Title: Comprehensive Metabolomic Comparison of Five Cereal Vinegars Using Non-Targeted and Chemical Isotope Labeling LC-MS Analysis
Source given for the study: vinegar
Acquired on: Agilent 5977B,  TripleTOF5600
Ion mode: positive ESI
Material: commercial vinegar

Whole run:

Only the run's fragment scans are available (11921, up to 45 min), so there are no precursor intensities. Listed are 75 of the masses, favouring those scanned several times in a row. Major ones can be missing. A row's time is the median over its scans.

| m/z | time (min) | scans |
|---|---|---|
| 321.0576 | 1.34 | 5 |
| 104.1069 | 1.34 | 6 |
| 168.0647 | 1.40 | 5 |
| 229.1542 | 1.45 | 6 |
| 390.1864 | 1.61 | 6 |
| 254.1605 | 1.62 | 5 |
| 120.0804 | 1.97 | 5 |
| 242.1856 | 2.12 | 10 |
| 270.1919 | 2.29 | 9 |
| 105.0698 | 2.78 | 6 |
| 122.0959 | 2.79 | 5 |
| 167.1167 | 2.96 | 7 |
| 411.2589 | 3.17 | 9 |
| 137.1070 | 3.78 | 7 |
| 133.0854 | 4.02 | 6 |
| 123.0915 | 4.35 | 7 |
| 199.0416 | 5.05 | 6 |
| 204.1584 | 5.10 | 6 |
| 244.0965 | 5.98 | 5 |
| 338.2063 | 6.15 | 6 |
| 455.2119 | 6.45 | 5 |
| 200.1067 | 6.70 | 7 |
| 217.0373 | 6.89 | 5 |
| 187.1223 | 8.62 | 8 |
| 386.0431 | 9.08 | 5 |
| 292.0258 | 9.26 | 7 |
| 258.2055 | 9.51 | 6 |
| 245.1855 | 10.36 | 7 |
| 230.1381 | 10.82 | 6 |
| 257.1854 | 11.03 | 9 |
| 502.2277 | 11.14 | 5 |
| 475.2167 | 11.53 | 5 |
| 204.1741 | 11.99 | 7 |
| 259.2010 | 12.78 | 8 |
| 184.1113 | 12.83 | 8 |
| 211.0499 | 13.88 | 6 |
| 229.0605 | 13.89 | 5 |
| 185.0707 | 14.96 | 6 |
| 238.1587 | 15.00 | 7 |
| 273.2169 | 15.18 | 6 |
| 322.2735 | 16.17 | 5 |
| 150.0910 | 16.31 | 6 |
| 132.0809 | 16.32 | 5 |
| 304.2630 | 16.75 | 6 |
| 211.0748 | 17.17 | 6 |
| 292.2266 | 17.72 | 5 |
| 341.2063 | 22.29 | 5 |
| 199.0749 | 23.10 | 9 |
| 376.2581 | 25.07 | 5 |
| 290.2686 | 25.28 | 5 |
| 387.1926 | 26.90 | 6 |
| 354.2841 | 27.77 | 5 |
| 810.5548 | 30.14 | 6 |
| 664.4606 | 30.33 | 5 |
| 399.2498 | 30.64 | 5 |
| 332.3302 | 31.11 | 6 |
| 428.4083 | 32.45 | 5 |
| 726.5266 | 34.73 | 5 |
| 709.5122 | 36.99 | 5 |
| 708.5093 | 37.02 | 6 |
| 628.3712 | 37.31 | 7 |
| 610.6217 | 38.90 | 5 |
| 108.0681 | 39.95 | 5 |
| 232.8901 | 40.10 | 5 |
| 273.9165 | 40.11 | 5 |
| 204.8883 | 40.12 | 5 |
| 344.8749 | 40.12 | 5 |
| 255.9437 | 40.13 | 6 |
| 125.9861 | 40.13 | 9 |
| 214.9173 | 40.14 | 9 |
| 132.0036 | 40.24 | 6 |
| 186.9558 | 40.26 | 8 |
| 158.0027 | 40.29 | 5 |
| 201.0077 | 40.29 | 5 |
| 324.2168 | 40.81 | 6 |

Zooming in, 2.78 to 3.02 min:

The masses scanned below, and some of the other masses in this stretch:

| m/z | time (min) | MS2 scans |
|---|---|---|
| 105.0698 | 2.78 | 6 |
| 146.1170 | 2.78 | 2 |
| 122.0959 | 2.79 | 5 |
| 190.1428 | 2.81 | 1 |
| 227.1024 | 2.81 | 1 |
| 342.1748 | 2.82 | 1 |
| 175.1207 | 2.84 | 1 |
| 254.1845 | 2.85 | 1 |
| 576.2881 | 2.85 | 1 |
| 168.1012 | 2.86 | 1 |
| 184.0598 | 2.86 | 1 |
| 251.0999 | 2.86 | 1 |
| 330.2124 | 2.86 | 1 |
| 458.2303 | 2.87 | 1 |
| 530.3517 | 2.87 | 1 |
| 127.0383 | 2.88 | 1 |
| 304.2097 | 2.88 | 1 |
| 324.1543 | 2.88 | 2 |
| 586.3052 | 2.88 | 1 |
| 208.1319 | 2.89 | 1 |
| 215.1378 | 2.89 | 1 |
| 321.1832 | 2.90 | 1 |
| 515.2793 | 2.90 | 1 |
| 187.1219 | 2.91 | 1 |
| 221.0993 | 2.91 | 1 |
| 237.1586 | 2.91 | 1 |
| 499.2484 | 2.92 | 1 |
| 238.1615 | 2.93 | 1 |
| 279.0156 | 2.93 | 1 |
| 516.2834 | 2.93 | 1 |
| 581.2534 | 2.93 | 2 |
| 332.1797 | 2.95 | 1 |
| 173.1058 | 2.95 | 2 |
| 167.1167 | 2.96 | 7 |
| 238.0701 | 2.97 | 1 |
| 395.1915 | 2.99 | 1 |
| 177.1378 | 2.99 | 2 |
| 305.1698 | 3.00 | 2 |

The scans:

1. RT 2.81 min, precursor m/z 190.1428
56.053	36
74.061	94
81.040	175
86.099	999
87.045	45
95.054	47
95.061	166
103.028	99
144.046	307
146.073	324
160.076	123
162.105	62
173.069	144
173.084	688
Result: Best ion formula, uncertain: C9H20NO3+. Much of the strong signal is not assigned to this ion.

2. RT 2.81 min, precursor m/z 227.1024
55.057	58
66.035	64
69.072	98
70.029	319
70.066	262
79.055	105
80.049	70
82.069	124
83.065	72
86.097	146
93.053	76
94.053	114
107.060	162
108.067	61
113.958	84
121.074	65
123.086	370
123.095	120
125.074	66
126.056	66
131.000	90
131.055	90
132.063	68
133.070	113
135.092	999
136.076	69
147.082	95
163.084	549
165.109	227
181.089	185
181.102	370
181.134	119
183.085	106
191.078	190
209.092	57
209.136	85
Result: Ion C10H15N2O4+, likely [M+H]+ of C10H14N2O4; structure open.
Assigned peaks: 66.035 C4H4N+; 70.029 C3H4NO+; 70.066 C4H8N+; 79.055 C6H7+; 80.049 C5H6N+; 86.097 C5H12N+; 94.053 C5H6N2+•; 107.060 C6H7N2+; 135.092 C8H11N2+; 136.076 C8H10NO+; 209.092 C10H13N2O3+

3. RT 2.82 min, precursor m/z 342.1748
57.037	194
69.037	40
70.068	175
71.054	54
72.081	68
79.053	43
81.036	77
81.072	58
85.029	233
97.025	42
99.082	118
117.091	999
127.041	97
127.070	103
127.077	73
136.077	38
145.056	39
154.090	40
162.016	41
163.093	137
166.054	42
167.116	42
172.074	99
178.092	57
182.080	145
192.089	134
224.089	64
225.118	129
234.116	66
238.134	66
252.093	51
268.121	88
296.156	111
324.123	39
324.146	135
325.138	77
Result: Best ion formula, uncertain: C13H28NO9+.
Assigned peaks: 79.053 C6H7+; 85.029 C4H5O2+; 117.091 C6H13O2+; 182.080 C9H12NO3+

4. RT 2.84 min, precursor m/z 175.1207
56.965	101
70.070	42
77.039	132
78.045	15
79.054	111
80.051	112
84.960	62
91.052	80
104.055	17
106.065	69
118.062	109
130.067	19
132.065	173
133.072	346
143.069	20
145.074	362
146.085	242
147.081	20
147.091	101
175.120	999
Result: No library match. No confident formula. By mass alone: 132.065 C5H10NO3+, 79.054 C6H7+.

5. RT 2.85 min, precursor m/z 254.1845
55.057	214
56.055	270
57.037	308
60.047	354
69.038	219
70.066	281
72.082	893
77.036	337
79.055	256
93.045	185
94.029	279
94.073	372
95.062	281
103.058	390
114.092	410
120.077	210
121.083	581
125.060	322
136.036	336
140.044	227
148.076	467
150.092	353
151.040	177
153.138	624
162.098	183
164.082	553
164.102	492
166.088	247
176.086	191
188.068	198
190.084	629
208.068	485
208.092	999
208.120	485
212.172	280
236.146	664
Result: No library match. No confident formula. By mass alone: 72.082 C4H10N+, 70.066 C4H8N+. Commonly read as 70.066 (proline immonium), though other structures fit.

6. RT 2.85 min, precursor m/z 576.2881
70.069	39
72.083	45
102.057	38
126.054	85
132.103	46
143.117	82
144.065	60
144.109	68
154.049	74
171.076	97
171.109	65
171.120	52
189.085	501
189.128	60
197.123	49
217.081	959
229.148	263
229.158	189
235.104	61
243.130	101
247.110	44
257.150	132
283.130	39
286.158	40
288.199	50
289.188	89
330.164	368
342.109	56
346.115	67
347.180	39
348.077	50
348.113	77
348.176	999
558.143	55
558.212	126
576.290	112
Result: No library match. No confident formula. By mass alone: 171.076 C7H11N2O3+, 144.065 C6H10NO3+.

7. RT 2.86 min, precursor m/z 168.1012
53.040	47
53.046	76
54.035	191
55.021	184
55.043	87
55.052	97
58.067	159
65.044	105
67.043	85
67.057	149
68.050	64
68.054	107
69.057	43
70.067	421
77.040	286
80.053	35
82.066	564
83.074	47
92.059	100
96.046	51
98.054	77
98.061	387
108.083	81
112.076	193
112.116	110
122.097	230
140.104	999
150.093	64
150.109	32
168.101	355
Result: Ion C9H14NO2+, likely [M+H]+ of C9H13NO2; structure open.

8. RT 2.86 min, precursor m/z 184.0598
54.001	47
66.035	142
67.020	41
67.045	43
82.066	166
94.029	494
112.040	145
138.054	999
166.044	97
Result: Ion C8H10NO4+, likely [M+H]+ of C8H9NO4; structure open.
Assigned peaks: 82.066 C5H8N+; 94.029 C5H4NO+; 112.040 C5H6NO2+; 138.054 C7H8NO2+

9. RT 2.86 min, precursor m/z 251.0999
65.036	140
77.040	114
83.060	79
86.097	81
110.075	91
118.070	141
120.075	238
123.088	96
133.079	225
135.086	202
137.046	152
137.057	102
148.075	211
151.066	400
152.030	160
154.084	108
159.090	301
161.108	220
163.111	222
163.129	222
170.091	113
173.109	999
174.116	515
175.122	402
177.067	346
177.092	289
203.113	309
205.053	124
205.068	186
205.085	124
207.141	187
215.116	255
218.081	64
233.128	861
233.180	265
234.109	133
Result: Composition C10H16N2NaO4+; not identified further. Another ion of the same compound would help confirm this. Much of the strong signal is not assigned to this ion.

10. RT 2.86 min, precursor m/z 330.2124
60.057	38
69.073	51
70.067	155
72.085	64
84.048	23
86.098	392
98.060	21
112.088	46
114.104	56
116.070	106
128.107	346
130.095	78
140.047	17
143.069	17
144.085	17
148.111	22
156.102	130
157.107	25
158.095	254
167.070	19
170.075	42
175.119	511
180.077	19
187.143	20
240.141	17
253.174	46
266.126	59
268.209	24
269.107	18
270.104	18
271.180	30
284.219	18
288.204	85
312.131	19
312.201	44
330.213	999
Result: Ion C14H28N5O4+, likely [M+H]+ of C14H27N5O4; structure open.
Assigned peaks: 98.060 C5H8NO+; 116.070 C5H10NO2+; 128.107 C7H14NO+; 148.111 C10H14N+; 156.102 C8H14NO2+; 175.119 C6H15N4O2+; 330.213 C14H28N5O4+ (precursor)

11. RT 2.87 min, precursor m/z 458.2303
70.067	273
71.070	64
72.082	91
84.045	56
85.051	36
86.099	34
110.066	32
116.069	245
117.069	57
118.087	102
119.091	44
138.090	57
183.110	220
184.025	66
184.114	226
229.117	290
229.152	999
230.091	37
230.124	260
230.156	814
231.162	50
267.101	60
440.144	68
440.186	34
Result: Composition C20H33N4O8+; not identified further. The selected precursor is its M+1 isotope peak.

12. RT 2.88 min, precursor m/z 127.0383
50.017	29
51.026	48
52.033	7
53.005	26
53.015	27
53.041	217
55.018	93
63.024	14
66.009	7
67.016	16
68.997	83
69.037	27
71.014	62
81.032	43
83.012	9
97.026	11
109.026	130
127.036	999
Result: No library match. No confident formula. Precursor loses CH2O2 to 81.032. By mass alone: 71.014 C3H3O2+, 63.024 C5H3+, 55.018 C3H3O+.

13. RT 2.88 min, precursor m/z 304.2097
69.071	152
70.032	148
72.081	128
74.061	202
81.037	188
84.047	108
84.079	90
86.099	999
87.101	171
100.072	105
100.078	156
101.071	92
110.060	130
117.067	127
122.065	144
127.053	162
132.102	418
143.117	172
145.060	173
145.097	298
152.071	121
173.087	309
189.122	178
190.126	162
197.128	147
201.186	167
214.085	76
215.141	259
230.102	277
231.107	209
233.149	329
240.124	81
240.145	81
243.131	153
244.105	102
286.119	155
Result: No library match. No confident formula. By mass alone: 101.071 C4H9N2O+, 72.081 C4H10N+, 69.071 C5H9+.

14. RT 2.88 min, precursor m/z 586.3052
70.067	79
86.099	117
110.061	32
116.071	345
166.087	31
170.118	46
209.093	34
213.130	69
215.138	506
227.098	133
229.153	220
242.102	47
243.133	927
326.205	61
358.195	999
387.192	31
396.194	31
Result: Ion C26H44N5O10+, likely [M+H]+ of C26H43N5O10; structure open.
Assigned peaks: 116.071 C5H10NO2+; 170.118 C9H16NO2+; 227.098 C5H15N4O6+; 242.102 C11H16NO5+; 326.205 C11H28N5O6+

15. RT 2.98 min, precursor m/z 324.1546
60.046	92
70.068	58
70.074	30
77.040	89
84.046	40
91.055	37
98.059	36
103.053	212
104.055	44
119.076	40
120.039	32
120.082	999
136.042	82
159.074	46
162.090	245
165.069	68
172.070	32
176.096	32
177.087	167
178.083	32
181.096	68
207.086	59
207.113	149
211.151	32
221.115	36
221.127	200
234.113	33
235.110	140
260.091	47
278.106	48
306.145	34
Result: Ion C15H22N3O5+, likely [M+H]+ of C15H21N3O5; structure open.
Ranked candidates for C15H21N3O5 [M+H]+: Phe-Ser-Ala, CC(NC(=O)C(CO)NC(=O)C(N)Cc1ccccc1)C(=O)O (18%); Ser-Phe-Ala, CC(NC(=O)C(Cc1ccccc1)NC(=O)C(N)CO)C(=O)O (13%); Ala-Ser-Phe, CC(N)C(=O)NC(CO)C(=O)NC(Cc1ccccc1)C(=O)O (4%); Phe-Ala-Ser, CC(NC(=O)C(N)Cc1ccccc1)C(=O)NC(CO)C(=O)O (4%); other (61%)
Assigned peaks: 120.082 C8H10N+; 162.090 C10H12NO+; 177.087 C6H13N2O4+; 207.113 C11H15N2O2+; 235.110 C15H13N3+•; 260.091 C14H14NO4+

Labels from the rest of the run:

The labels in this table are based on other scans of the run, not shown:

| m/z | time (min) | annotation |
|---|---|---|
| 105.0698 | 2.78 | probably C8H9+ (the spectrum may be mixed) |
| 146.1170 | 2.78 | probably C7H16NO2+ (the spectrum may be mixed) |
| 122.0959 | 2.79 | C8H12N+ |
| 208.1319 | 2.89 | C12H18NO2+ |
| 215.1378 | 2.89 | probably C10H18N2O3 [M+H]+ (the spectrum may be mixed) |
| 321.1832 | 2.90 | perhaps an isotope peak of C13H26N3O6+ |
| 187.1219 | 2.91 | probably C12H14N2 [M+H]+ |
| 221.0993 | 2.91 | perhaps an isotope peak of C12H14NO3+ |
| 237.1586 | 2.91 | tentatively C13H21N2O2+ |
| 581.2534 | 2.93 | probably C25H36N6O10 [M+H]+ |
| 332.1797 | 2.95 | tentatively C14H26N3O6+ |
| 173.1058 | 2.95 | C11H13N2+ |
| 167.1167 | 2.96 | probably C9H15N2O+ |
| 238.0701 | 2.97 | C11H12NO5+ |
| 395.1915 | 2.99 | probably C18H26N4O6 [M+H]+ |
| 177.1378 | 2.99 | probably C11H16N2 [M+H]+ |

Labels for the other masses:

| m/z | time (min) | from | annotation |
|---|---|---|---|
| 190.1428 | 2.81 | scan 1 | tentatively C9H20NO3+ (the spectrum may be mixed) |
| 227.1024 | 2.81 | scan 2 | probably C10H14N2O4 [M+H]+ |
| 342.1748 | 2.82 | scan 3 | tentatively C13H28NO9+ |
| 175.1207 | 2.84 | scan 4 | unassigned |
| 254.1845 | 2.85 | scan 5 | unassigned |
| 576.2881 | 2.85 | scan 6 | unassigned |
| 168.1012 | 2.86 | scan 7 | probably C9H13NO2 [M+H]+ |
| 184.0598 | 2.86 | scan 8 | probably C8H9NO4 [M+H]+ |
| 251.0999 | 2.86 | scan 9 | probably C10H16N2NaO4+ (the spectrum may be mixed) |
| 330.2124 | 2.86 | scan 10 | probably C14H27N5O4 [M+H]+ |
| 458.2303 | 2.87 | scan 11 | perhaps an isotope peak of C20H33N4O8+ |
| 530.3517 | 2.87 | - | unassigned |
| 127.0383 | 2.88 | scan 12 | unassigned |
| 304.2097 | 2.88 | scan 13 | unassigned |
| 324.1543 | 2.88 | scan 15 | probably C15H21N3O5 [M+H]+ |
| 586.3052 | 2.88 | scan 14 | probably C26H43N5O10 [M+H]+ |
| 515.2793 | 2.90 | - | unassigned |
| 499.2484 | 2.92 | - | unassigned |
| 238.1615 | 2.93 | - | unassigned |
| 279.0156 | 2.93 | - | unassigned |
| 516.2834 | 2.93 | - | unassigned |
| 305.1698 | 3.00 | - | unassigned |